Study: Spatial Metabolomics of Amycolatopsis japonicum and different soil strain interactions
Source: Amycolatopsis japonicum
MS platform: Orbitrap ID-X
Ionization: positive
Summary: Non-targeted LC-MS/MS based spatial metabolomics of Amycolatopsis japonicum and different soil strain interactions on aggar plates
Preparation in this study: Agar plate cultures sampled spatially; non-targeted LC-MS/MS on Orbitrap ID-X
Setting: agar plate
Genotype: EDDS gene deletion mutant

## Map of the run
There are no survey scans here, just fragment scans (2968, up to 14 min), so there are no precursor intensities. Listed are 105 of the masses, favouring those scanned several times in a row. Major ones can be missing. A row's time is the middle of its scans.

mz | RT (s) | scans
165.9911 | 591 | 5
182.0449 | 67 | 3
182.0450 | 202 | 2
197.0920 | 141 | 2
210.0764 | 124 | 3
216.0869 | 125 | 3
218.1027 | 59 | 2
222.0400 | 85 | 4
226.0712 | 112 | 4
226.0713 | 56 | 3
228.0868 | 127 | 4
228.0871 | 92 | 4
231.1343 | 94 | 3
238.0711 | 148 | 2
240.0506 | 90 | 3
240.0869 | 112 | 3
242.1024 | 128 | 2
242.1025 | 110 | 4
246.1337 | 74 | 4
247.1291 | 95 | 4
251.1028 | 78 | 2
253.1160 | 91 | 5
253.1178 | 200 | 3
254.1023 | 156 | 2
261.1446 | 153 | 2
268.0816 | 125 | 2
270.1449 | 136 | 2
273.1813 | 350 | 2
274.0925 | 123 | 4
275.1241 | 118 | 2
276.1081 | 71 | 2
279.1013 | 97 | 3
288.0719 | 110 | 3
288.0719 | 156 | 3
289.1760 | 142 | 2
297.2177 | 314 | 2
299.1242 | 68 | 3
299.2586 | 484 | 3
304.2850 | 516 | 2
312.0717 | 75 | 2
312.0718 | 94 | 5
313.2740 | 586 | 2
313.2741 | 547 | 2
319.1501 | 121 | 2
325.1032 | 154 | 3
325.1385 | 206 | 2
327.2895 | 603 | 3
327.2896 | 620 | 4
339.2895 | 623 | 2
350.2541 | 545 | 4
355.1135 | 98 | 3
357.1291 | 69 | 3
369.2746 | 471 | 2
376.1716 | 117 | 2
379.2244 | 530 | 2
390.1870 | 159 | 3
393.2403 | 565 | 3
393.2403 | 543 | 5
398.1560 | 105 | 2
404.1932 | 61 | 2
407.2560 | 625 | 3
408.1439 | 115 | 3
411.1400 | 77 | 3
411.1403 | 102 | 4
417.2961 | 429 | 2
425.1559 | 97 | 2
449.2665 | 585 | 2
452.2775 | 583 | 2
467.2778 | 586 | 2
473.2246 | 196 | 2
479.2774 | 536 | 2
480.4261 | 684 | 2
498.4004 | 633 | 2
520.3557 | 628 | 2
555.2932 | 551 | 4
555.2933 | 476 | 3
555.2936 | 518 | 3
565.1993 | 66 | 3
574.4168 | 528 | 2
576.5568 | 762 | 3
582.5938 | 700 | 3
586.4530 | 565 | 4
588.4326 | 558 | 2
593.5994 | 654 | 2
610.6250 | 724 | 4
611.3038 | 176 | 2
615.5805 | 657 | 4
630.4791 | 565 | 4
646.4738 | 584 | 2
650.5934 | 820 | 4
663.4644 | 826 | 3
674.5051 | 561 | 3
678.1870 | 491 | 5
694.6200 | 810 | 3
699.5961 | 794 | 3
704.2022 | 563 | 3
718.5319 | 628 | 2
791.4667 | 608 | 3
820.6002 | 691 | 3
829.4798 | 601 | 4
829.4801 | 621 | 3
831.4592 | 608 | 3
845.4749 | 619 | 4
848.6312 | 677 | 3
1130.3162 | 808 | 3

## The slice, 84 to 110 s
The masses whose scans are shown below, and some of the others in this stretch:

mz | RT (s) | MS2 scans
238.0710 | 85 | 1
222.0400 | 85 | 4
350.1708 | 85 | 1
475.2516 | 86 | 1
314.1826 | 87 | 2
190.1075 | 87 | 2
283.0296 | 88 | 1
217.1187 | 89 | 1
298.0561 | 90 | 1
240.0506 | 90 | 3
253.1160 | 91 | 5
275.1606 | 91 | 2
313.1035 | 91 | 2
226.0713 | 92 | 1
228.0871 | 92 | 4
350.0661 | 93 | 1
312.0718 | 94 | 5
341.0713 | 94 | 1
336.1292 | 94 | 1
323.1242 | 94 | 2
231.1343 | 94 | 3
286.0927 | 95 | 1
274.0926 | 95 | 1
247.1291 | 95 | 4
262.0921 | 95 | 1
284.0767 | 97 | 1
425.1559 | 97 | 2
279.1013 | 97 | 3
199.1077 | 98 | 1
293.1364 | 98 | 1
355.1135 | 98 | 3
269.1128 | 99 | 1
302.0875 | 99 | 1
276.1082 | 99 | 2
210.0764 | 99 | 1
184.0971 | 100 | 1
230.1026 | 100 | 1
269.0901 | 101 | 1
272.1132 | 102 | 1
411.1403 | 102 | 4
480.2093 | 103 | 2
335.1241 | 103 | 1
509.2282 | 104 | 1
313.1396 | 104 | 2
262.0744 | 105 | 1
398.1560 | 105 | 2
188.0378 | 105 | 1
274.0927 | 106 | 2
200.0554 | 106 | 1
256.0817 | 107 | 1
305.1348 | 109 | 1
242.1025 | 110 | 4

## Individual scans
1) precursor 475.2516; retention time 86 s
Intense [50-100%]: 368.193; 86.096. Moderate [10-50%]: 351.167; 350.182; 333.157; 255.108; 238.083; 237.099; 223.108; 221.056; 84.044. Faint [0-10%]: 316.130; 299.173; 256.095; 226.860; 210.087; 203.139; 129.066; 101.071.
Fragments with one fitting formula: 129.066 C5H9N2O2+, 101.071 C4H9N2O+, 86.096 C5H12N+, 84.044 C4H6NO+. Often a marker: 86.096 (leucine or isoleucine immonium), 84.044 (glutamate or glutamine fragment); isomers are possible. Tentative formulas, best first: C19H35N6O8+ 0.11.

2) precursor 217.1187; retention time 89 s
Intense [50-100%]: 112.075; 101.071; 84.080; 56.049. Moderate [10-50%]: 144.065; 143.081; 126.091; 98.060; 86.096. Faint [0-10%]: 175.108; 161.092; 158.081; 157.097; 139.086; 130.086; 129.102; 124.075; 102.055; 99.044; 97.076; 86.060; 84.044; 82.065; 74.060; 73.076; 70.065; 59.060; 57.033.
C9H17N2O4+; most likely C9H16N2O4 as [M+H]+. No structure assigned. Estimated probability 0.93. Class: Carboxylic acids and derivatives.
Structure candidates for C9H16N2O4 [M+H]+, most likely first:
8% 2,5-Bis(acetylamino)pentanoic acid, CC(=O)NCCCC(NC(C)=O)C(=O)O
3% CCC(=O)NCCC(NC(C)=O)C(=O)O (in silico)
89% other
Peak formulas, by exact mass:
m/z 56.049 C3H6N+
m/z 57.033 C3H5O+
m/z 59.060 C2H7N2+
m/z 70.065 C4H8N+
m/z 73.076 C3H9N2+
m/z 74.060 C3H8NO+
m/z 84.044 C4H6NO+
m/z 84.080 C5H10N+
m/z 86.096 C5H12N+
m/z 98.060 C5H8NO+
m/z 101.071 C4H9N2O+
m/z 112.075 C6H10NO+
m/z 126.091 C7H12NO+ loss of C2H5NO3
m/z 129.102 C6H13N2O+ loss of C3H4O3
m/z 143.081 C6H11N2O2+ loss of C3H6O2
m/z 144.065 C6H10NO3+ loss of C3H7NO
m/z 157.097 C7H13N2O2+ loss of C2H4O2
m/z 158.081 C7H12NO3+ loss of C2H5NO
m/z 161.092 C6H13N2O3+ loss of C3H4O
m/z 175.108 C7H15N2O3+ loss of C2H2O

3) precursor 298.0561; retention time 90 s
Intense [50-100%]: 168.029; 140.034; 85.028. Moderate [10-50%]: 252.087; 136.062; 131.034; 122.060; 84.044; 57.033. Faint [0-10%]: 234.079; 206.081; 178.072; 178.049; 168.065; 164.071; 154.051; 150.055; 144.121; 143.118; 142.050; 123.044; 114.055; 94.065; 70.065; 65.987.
Ion formula probably C12H12NO8+. Estimated probability 0.61.
Peak formulas, by exact mass:
m/z 57.033 C3H5O+
m/z 70.065 C4H8N+
m/z 84.044 C4H6NO+
m/z 85.028 C4H5O2+
m/z 94.065 C6H8N+
m/z 114.055 C5H8NO2+
m/z 122.060 C7H8NO+
m/z 123.044 C7H7O2+
m/z 131.034 C5H7O4+
m/z 140.034 C6H6NO3+
m/z 142.050 C6H8NO3+
m/z 164.071 C9H10NO2+
m/z 168.029 C7H6NO4+
m/z 168.065 C8H10NO3+
m/z 178.049 C9H8NO3+

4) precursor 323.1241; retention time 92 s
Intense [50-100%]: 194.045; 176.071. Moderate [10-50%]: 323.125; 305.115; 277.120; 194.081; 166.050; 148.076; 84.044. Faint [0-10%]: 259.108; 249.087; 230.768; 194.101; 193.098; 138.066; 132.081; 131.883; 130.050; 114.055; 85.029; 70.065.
Ion formula C15H19N2O6+; adduct and structure open. Estimated probability 0.98. Class: Carboxylic acids and derivatives.
Peak formulas, by exact mass:
m/z 70.065 C4H8N+
m/z 84.044 C4H6NO+
m/z 85.029 C4H5O2+
m/z 114.055 C5H8NO2+
m/z 130.050 C5H8NO3+
m/z 132.081 C9H10N+
m/z 148.076 C9H10NO+
m/z 166.050 C8H8NO3+
m/z 176.071 C10H10NO2+
m/z 194.045 C9H8NO4+
m/z 194.081 C10H12NO3+
m/z 249.087 C12H13N2O4+ loss of C3H6O2
m/z 259.108 C14H15N2O3+ loss of CH2O2 + H2O
m/z 323.125 C15H19N2O6+ precursor

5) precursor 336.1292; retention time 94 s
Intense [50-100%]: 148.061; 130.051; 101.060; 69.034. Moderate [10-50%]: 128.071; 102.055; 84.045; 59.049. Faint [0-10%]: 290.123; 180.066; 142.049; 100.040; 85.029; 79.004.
Ion formula probably C13H22NO9+. This ion alone may not settle the call. Estimated probability 0.61.
Peak formulas, by exact mass:
m/z 59.049 C3H7O+
m/z 69.034 C4H5O+
m/z 84.045 C4H6NO+
m/z 85.029 C4H5O2+
m/z 101.060 C5H9O2+
m/z 102.055 C4H8NO2+
m/z 128.071 C6H10NO2+
m/z 142.049 C6H8NO3+
m/z 180.066 C9H10NO3+
m/z 290.123 C12H20NO7+ loss of CH2O2

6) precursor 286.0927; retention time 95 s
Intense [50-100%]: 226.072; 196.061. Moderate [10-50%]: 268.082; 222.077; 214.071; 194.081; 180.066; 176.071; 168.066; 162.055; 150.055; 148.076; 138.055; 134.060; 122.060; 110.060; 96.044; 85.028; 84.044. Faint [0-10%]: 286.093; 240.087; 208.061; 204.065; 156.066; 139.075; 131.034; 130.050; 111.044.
Ion formula C12H16NO7+; adduct and structure open. Estimated probability 0.99. Class: Carboxylic acids and derivatives.
Peak formulas, by exact mass:
m/z 84.044 C4H6NO+
m/z 85.028 C4H5O2+
m/z 96.044 C5H6NO+
m/z 110.060 C6H8NO+
m/z 111.044 C6H7O2+
m/z 122.060 C7H8NO+
m/z 130.050 C5H8NO3+
m/z 134.060 C8H8NO+
m/z 138.055 C7H8NO2+
m/z 139.075 C8H11O2+
m/z 148.076 C9H10NO+
m/z 150.055 C8H8NO2+
m/z 156.066 C7H10NO3+
m/z 162.055 C9H8NO2+
m/z 168.066 C8H10NO3+
m/z 176.071 C10H10NO2+
m/z 180.066 C9H10NO3+
m/z 194.081 C10H12NO3+ loss of C2H4O4
m/z 196.061 C9H10NO4+ loss of C3H6O3
m/z 204.065 C11H10NO3+
m/z 208.061 C10H10NO4+ loss of C2H6O3
m/z 214.071 C9H12NO5+ loss of C3H4O2
m/z 222.077 C11H12NO4+ loss of CH2O2 + H2O
m/z 226.072 C10H12NO5+ loss of C2H4O2
m/z 240.087 C11H14NO5+ loss of CH2O2
m/z 268.082 C12H14NO6+ loss of H2O
m/z 286.093 C12H16NO7+ precursor

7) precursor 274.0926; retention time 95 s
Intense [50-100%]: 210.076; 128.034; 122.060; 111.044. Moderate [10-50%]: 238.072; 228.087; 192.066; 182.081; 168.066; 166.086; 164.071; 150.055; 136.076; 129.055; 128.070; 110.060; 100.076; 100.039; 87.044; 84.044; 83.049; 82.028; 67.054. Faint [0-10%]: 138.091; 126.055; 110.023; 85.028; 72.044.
C11H16NO7+; most likely C11H15NO7 as [M+H]+. No structure assigned. Estimated probability 0.75.
Peak formulas, by exact mass:
m/z 67.054 C5H7+
m/z 72.044 C3H6NO+
m/z 82.028 C4H4NO+
m/z 83.049 C5H7O+
m/z 84.044 C4H6NO+
m/z 85.028 C4H5O2+
m/z 87.044 C4H7O2+
m/z 100.039 C4H6NO2+
m/z 100.076 C5H10NO+
m/z 110.023 C5H4NO2+
m/z 110.060 C6H8NO+
m/z 111.044 C6H7O2+
m/z 122.060 C7H8NO+
m/z 126.055 C6H8NO2+
m/z 128.034 C5H6NO3+
m/z 128.070 C6H10NO2+
m/z 129.055 C6H9O3+
m/z 136.076 C8H10NO+
m/z 138.091 C8H12NO+
m/z 150.055 C8H8NO2+
m/z 164.071 C9H10NO2+
m/z 166.086 C9H12NO2+
m/z 168.066 C8H10NO3+
m/z 182.081 C9H12NO3+ loss of C2H4O4
m/z 192.066 C10H10NO3+
m/z 210.076 C10H12NO4+ loss of CH2O2 + H2O
m/z 228.087 C10H14NO5+ loss of CH2O2
m/z 238.072 C11H12NO5+ loss of 2 H2O

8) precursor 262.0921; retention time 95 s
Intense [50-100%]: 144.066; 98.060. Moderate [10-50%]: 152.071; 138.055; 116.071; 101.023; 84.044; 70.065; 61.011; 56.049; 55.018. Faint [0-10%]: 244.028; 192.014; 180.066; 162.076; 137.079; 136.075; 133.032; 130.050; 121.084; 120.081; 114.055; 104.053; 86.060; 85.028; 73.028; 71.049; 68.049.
Ion formula C10H16NO7+; adduct and structure open. Estimated probability 1.00. Class: Carboxylic acids and derivatives.
Peak formulas, by exact mass:
m/z 55.018 C3H3O+
m/z 56.049 C3H6N+
m/z 70.065 C4H8N+
m/z 73.028 C3H5O2+
m/z 84.044 C4H6NO+
m/z 85.028 C4H5O2+
m/z 98.060 C5H8NO+
m/z 101.023 C4H5O3+
m/z 116.071 C5H10NO2+
m/z 120.081 C8H10N+
m/z 130.050 C5H8NO3+
m/z 138.055 C7H8NO2+
m/z 144.066 C6H10NO3+
m/z 152.071 C8H10NO2+
m/z 180.066 C9H10NO3+
m/z 192.014 C5H6NO7+ loss of C5H10

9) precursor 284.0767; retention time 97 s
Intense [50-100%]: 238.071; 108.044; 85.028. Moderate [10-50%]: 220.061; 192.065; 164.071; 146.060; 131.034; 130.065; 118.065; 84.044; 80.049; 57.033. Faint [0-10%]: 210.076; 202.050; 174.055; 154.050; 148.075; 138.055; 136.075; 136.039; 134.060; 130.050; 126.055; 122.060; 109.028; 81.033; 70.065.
Ion formula C12H14NO7+; adduct and structure open. Estimated probability 0.99.
Peak formulas, by exact mass:
m/z 57.033 C3H5O+
m/z 70.065 C4H8N+
m/z 80.049 C5H6N+
m/z 81.033 C5H5O+
m/z 84.044 C4H6NO+
m/z 85.028 C4H5O2+
m/z 108.044 C6H6NO+
m/z 109.028 C6H5O2+
m/z 118.065 C8H8N+
m/z 122.060 C7H8NO+
m/z 126.055 C6H8NO2+
m/z 130.050 C5H8NO3+
m/z 130.065 C9H8N+
m/z 131.034 C5H7O4+
m/z 134.060 C8H8NO+
m/z 136.039 C7H6NO2+
m/z 136.075 C8H10NO+
m/z 138.055 C7H8NO2+
m/z 146.060 C9H8NO+
m/z 148.075 C9H10NO+
m/z 154.050 C7H8NO3+
m/z 164.071 C9H10NO2+
m/z 174.055 C10H8NO2+
m/z 192.065 C10H10NO3+ loss of C2H4O4
m/z 202.050 C11H8NO3+
m/z 210.076 C10H12NO4+ loss of C2H2O3
m/z 238.071 C11H12NO5+ loss of CH2O2

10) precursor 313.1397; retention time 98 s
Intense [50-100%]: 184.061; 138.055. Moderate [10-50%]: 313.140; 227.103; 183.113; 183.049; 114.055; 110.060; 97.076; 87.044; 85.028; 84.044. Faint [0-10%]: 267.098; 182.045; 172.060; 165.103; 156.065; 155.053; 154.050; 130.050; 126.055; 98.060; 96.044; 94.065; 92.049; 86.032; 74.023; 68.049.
Ion formula C14H21N2O6+; adduct and structure open. Estimated probability 0.98.
Peak formulas, by exact mass:
m/z 74.023 C2H4NO2+
m/z 84.044 C4H6NO+
m/z 85.028 C4H5O2+
m/z 87.044 C4H7O2+
m/z 97.076 C5H9N2+
m/z 110.060 C6H8NO+
m/z 114.055 C5H8NO2+
m/z 126.055 C6H8NO2+
m/z 138.055 C7H8NO2+
m/z 154.050 C7H8NO3+
m/z 156.065 C7H10NO3+
m/z 172.060 C7H10NO4+
m/z 182.045 C8H8NO4+
m/z 183.113 C9H15N2O2+
m/z 184.061 C8H10NO4+
m/z 227.103 C10H15N2O4+ loss of C4H6O2
m/z 267.098 C12H15N2O5+ loss of C2H6O
m/z 313.140 C14H21N2O6+ precursor

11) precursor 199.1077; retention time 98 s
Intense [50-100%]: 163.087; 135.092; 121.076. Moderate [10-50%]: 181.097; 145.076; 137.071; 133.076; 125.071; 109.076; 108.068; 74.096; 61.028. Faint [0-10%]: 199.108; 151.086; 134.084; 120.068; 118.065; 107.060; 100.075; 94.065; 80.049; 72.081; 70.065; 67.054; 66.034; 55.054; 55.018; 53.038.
C9H15N2O3+; most likely C9H14N2O3 as [M+H]+. No structure assigned. Estimated probability 0.98.
Structure candidates for C9H14N2O3 [M+H]+, most likely first:
16% 4-(6-methylpyrazin-2-yl)butane-1,2,3-triol, Cc1cncc(CC(O)C(O)CO)n1
13% 2-Methyl-3-(2',3',4'-trihydroxybutyl)pyrazine, Cc1nccnc1CC(O)C(O)CO
71% other
Peak formulas, by exact mass:
m/z 55.018 C3H3O+
m/z 55.054 C4H7+
m/z 61.028 C2H5O2+
m/z 70.065 C4H8N+
m/z 74.096 C4H12N+
m/z 80.049 C5H6N+
m/z 107.060 C6H7N2+ loss of C3H8O3
m/z 108.068 C6H8N2+•
m/z 109.076 C6H9N2+ loss of C3H6O3
m/z 118.065 C8H8N+
m/z 121.076 C7H9N2+ loss of C2H6O3
m/z 125.071 C6H9N2O+ loss of C3H6O2
m/z 133.076 C8H9N2+
m/z 135.092 C8H11N2+ loss of CH2O2 + H2O
m/z 137.071 C7H9N2O+ loss of C2H6O2
m/z 145.076 C9H9N2+ loss of 3 H2O
m/z 151.086 C8H11N2O+ loss of CH4O2
m/z 163.087 C9H11N2O+ loss of 2 H2O
m/z 181.097 C9H13N2O2+ loss of H2O
m/z 199.108 C9H15N2O3+ precursor

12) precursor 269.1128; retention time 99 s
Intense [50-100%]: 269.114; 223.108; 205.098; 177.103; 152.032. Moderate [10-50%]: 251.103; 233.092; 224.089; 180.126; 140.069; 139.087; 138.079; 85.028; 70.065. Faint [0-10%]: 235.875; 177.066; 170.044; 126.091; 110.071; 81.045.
Ion formula probably C12H17N2O5+. Estimated probability 0.78.
Peak formulas, by exact mass:
m/z 70.065 C4H8N+
m/z 81.045 C4H5N2+
m/z 85.028 C4H5O2+
m/z 126.091 C7H12NO+
m/z 138.079 C7H10N2O+•
m/z 139.087 C7H11N2O+
m/z 177.066 C9H9N2O2+ loss of C3H8O3
m/z 177.103 C10H13N2O+ loss of C2H4O4
m/z 180.126 C10H16N2O+•
m/z 205.098 C11H13N2O2+ loss of CH2O2 + H2O
m/z 223.108 C11H15N2O3+ loss of CH2O2
m/z 233.092 C12H13N2O3+ loss of 2 H2O
m/z 251.103 C12H15N2O4+ loss of H2O
m/z 269.114 C12H17N2O5+ precursor

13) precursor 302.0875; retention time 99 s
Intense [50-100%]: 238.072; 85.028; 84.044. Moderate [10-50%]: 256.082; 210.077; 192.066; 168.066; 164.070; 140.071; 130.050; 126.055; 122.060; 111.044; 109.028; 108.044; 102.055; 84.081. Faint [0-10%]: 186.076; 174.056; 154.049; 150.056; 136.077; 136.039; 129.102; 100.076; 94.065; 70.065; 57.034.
C12H16NO8+; most likely C12H15NO8 as [M+H]+. No structure assigned. Estimated probability 0.94. Class: Carboxylic acids and derivatives.
Peak formulas, by exact mass:
m/z 57.034 C3H5O+
m/z 70.065 C4H8N+
m/z 84.044 C4H6NO+
m/z 84.081 C5H10N+
m/z 85.028 C4H5O2+
m/z 94.065 C6H8N+
m/z 100.076 C5H10NO+
m/z 102.055 C4H8NO2+
m/z 108.044 C6H6NO+
m/z 109.028 C6H5O2+
m/z 111.044 C6H7O2+
m/z 122.060 C7H8NO+
m/z 126.055 C6H8NO2+
m/z 130.050 C5H8NO3+
m/z 136.039 C7H6NO2+
m/z 136.077 C8H10NO+
m/z 140.071 C7H10NO2+
m/z 150.056 C8H8NO2+
m/z 154.049 C7H8NO3+
m/z 164.070 C9H10NO2+
m/z 168.066 C8H10NO3+
m/z 186.076 C8H12NO4+
m/z 192.066 C10H10NO3+
m/z 256.082 C11H14NO6+ loss of CH2O2

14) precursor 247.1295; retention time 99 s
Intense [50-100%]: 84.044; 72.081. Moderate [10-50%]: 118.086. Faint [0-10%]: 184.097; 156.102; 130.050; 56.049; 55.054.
Ion formula C10H19N2O5+; adduct and structure open. Estimated probability 1.00. Class: Carboxylic acids and derivatives.
Peak formulas, by exact mass:
m/z 55.054 C4H7+
m/z 72.081 C4H10N+
m/z 84.044 C4H6NO+
m/z 118.086 C5H12NO2+
m/z 130.050 C5H8NO3+
m/z 156.102 C8H14NO2+ loss of C2H5NO3
m/z 184.097 C9H14NO3+ loss of CH5NO2

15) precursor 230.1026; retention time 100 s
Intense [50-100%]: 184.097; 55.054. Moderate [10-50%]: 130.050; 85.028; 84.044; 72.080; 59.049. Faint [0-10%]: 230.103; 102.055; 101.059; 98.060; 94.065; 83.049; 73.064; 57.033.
Ion formula C10H16NO5+; adduct and structure open. Estimated probability 1.00. Class: Carboxylic acids and derivatives.
Peak formulas, by exact mass:
m/z 55.054 C4H7+
m/z 57.033 C3H5O+
m/z 59.049 C3H7O+
m/z 72.080 C4H10N+
m/z 73.064 C4H9O+
m/z 83.049 C5H7O+
m/z 84.044 C4H6NO+
m/z 85.028 C4H5O2+
m/z 94.065 C6H8N+
m/z 101.059 C5H9O2+
m/z 130.050 C5H8NO3+
m/z 184.097 C9H14NO3+ loss of CH2O2
m/z 230.103 C10H16NO5+ precursor

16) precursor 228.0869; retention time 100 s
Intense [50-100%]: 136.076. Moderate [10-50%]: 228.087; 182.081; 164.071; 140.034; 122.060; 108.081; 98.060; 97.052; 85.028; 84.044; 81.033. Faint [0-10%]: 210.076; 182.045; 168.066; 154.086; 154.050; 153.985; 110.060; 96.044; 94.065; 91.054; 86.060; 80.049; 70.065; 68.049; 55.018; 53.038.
Ion formula C10H14NO5+; adduct and structure open. Estimated probability 1.00. Class: Carboxylic acids and derivatives.
Peak formulas, by exact mass:
m/z 53.038 C4H5+
m/z 55.018 C3H3O+
m/z 68.049 C4H6N+
m/z 70.065 C4H8N+
m/z 80.049 C5H6N+
m/z 81.033 C5H5O+
m/z 84.044 C4H6NO+
m/z 85.028 C4H5O2+
m/z 91.054 C7H7+
m/z 94.065 C6H8N+
m/z 96.044 C5H6NO+
m/z 98.060 C5H8NO+
m/z 108.081 C7H10N+
m/z 110.060 C6H8NO+
m/z 122.060 C7H8NO+
m/z 136.076 C8H10NO+ loss of C2H4O4
m/z 140.034 C6H6NO3+ loss of C4H8O2
m/z 154.050 C7H8NO3+ loss of C3H6O2
m/z 154.086 C8H12NO2+ loss of C2H2O3
m/z 164.071 C9H10NO2+ loss of CH2O2 + H2O
m/z 168.066 C8H10NO3+ loss of C2H4O2
m/z 182.045 C8H8NO4+ loss of C2H6O
m/z 182.081 C9H12NO3+ loss of CH2O2
m/z 210.076 C10H12NO4+ loss of H2O
m/z 228.087 C10H14NO5+ precursor

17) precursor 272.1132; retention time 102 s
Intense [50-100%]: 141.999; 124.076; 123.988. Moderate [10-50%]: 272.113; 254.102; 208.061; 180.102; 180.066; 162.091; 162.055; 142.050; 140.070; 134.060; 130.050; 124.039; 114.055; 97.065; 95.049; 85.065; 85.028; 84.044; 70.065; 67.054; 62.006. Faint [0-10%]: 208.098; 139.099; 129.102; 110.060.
Ion formula probably C12H18NO6+. Estimated probability 0.59.
Peak formulas, by exact mass:
m/z 67.054 C5H7+
m/z 70.065 C4H8N+
m/z 84.044 C4H6NO+
m/z 85.028 C4H5O2+
m/z 85.065 C5H9O+
m/z 95.049 C6H7O+
m/z 97.065 C6H9O+
m/z 110.060 C6H8NO+
m/z 114.055 C5H8NO2+
m/z 123.988 CH2NO6+
m/z 124.039 C6H6NO2+
m/z 124.076 C7H10NO+
m/z 130.050 C5H8NO3+
m/z 134.060 C8H8NO+
m/z 140.070 C7H10NO2+
m/z 142.050 C6H8NO3+
m/z 162.055 C9H8NO2+
m/z 162.091 C10H12NO+
m/z 180.066 C9H10NO3+ loss of C3H8O3
m/z 180.102 C10H14NO2+ loss of C2H4O4
m/z 208.061 C10H10NO4+
m/z 254.102 C12H16NO5+ loss of H2O
m/z 272.113 C12H18NO6+ precursor

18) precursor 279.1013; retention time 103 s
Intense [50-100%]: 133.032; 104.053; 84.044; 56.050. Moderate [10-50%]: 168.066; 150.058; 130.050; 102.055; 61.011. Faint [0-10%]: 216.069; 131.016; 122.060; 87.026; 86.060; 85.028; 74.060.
Putatively gamma-Glutamylmethionine (C10H18N2O5S, [M+H]+): CSCCC(N=C(O)CCC(N)C(=O)O)C(=O)O Stereochemistry is not determined. Compound class: Organic acids and derivatives / Carboxylic acids and derivatives.
Peak formulas, by exact mass:
m/z 56.050 C3H6N+
m/z 61.011 C2H5S+
m/z 84.044 C4H6NO+
m/z 87.026 C4H7S+
m/z 102.055 C4H8NO2+
m/z 104.053 C4H10NS+
m/z 122.060 C7H8NO+
m/z 130.050 C5H8NO3+
m/z 133.032 C5H9O2S+
m/z 150.058 C5H12NO2S+
m/z 168.066 C8H10NO3+

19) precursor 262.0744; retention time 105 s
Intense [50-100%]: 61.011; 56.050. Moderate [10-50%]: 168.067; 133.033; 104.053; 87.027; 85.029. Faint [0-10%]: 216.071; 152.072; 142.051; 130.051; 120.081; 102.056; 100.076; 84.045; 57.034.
Ion formula C10H16NO5S+; adduct and structure open. Estimated probability 0.99. Class: Carboxylic acids and derivatives.
Structure candidates for C10H15NO5S [M+H]+, most likely first:
5% CSCCC(NC(=O)C1CCC(=O)O1)C(=O)O (in silico)
5% CSCCC(NC(=O)C1=COCCO1)C(=O)O
4% CSCCC(NC(=O)CCC(=O)C=O)C(=O)O (in silico)
86% other
Peak formulas, by exact mass:
m/z 56.050 C3H6N+
m/z 61.011 C2H5S+
m/z 84.045 C4H6NO+
m/z 85.029 C4H5O2+
m/z 87.027 C4H7S+
m/z 104.053 C4H10NS+
m/z 130.051 C5H8NO3+
m/z 133.033 C5H9O2S+

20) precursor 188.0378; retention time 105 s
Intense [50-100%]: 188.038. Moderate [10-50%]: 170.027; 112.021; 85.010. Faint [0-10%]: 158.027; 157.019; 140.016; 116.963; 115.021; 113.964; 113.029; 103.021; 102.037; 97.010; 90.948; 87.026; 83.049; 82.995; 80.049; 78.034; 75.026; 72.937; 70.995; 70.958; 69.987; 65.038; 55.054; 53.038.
C7H10NO3S+; most likely C7H9NO3S as [M+H]+. No structure assigned. Estimated probability 0.99.
Structure candidates for C7H9NO3S [M+H]+, most likely first:
20% 5-(2-hydroxyethyl)-4-methyl-1,3-thiazole-2-carboxylic acid, Cc1nc(C(=O)O)sc1CCO
80% other
Peak formulas, by exact mass:
m/z 53.038 C4H5+
m/z 55.054 C4H7+
m/z 65.038 C5H5+
m/z 70.995 C3H3S+
m/z 75.026 C3H7S+
m/z 78.034 C5H4N+
m/z 80.049 C5H6N+
m/z 82.995 C4H3S+
m/z 83.049 C5H7O+
m/z 85.010 C4H5S+
m/z 87.026 C4H7S+
m/z 97.010 C5H5S+ loss of C2H5NO3
m/z 102.037 C4H8NS+ loss of C3H2O3
m/z 103.021 C4H7OS+ loss of C3H3NO2
m/z 112.021 C5H6NS+ loss of C2H4O3
m/z 113.964 C3NO2S+ loss of C4H10O
m/z 115.021 C5H7OS+ loss of C2H3NO2
m/z 116.963 C3HO3S+ loss of C4H9N
m/z 140.016 C6H6NOS+ loss of CH4O2
m/z 157.019 C6H7NO2S+•
m/z 158.027 C6H8NO2S+ loss of CH2O
m/z 170.027 C7H8NO2S+ loss of H2O
m/z 188.038 C7H10NO3S+ precursor

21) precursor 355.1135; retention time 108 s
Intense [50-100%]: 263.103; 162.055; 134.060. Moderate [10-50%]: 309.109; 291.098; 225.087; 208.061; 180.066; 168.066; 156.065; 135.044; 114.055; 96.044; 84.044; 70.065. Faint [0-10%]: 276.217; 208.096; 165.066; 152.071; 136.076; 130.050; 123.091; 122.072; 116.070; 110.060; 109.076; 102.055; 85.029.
Ion formula probably C15H19N2O8+. Estimated probability 0.63.
Peak formulas, by exact mass:
m/z 70.065 C4H8N+
m/z 84.044 C4H6NO+
m/z 85.029 C4H5O2+
m/z 96.044 C5H6NO+
m/z 102.055 C4H8NO2+
m/z 109.076 C6H9N2+
m/z 110.060 C6H8NO+
m/z 114.055 C5H8NO2+
m/z 116.070 C5H10NO2+
m/z 123.091 C7H11N2+
m/z 130.050 C5H8NO3+
m/z 134.060 C8H8NO+
m/z 135.044 C8H7O2+
m/z 136.076 C8H10NO+
m/z 152.071 C8H10NO2+
m/z 156.065 C7H10NO3+
m/z 162.055 C9H8NO2+
m/z 165.066 C8H9N2O2+
m/z 168.066 C8H10NO3+
m/z 180.066 C9H10NO3+
m/z 208.061 C10H10NO4+
m/z 208.096 C11H14NO3+
m/z 225.087 C10H13N2O4+
m/z 263.103 C13H15N2O4+ loss of C2H4O4
m/z 291.098 C14H15N2O5+ loss of CH2O2 + H2O

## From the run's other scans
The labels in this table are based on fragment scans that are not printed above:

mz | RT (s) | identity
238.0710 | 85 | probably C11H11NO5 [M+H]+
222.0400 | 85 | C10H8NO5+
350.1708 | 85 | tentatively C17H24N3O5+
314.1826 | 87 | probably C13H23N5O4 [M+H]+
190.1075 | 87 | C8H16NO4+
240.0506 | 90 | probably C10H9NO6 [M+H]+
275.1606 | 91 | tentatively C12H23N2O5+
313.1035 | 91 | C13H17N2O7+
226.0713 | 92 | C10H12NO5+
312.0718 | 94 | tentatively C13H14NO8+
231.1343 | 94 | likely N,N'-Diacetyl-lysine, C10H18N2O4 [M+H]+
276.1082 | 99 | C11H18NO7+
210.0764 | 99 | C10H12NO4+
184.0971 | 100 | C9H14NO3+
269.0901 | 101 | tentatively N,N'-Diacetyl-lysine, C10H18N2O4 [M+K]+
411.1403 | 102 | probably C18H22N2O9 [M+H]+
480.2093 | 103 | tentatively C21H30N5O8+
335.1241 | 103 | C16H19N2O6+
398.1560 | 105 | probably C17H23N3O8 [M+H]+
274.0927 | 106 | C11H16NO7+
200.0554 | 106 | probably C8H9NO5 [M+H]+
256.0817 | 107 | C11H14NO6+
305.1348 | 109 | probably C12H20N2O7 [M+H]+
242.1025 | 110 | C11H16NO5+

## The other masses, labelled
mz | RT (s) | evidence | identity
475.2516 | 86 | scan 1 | unknown
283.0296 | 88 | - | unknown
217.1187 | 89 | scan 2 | probably C9H16N2O4 [M+H]+
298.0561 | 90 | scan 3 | tentatively C12H12NO8+
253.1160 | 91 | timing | probably [M+Na]+ of the molecule that gives 231.1343 (likely N,N'-Diacetyl-lysine)
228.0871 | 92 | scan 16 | C10H14NO5+
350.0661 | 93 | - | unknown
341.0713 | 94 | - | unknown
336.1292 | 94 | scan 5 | tentatively C13H22NO9+
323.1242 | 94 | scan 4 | C15H19N2O6+
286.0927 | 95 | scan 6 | C12H16NO7+
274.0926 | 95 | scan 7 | probably C11H15NO7 [M+H]+
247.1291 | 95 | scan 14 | C10H19N2O5+
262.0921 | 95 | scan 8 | C10H16NO7+
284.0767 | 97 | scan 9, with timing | probably [M+H-H2O]+ of the molecule that gives 302.0875 (C12H15NO8)
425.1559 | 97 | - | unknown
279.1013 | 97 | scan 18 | putatively gamma-Glutamylmethionine, C10H18N2O5S [M+H]+
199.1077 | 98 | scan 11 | probably C9H14N2O3 [M+H]+
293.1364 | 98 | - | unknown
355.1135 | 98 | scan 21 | tentatively C15H19N2O8+
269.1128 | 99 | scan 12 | tentatively C12H17N2O5+
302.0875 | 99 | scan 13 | probably C12H15NO8 [M+H]+
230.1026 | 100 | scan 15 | C10H16NO5+
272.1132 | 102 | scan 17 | tentatively C12H18NO6+
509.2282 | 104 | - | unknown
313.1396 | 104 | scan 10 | C14H21N2O6+
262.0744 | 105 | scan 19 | C10H16NO5S+
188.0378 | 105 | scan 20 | probably C7H9NO3S [M+H]+

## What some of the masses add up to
- At 94 s, 2 masses probably come from one molecule, likely N,N'-Diacetyl-lysine (C10H18N2O4): 231.1343 [M+H]+ and 253.1160 [M+Na]+.
- At 99 s, 2 masses probably come from one molecule, C12H15NO8: 302.0875 [M+H]+ and 284.0767 [M+H-H2O]+.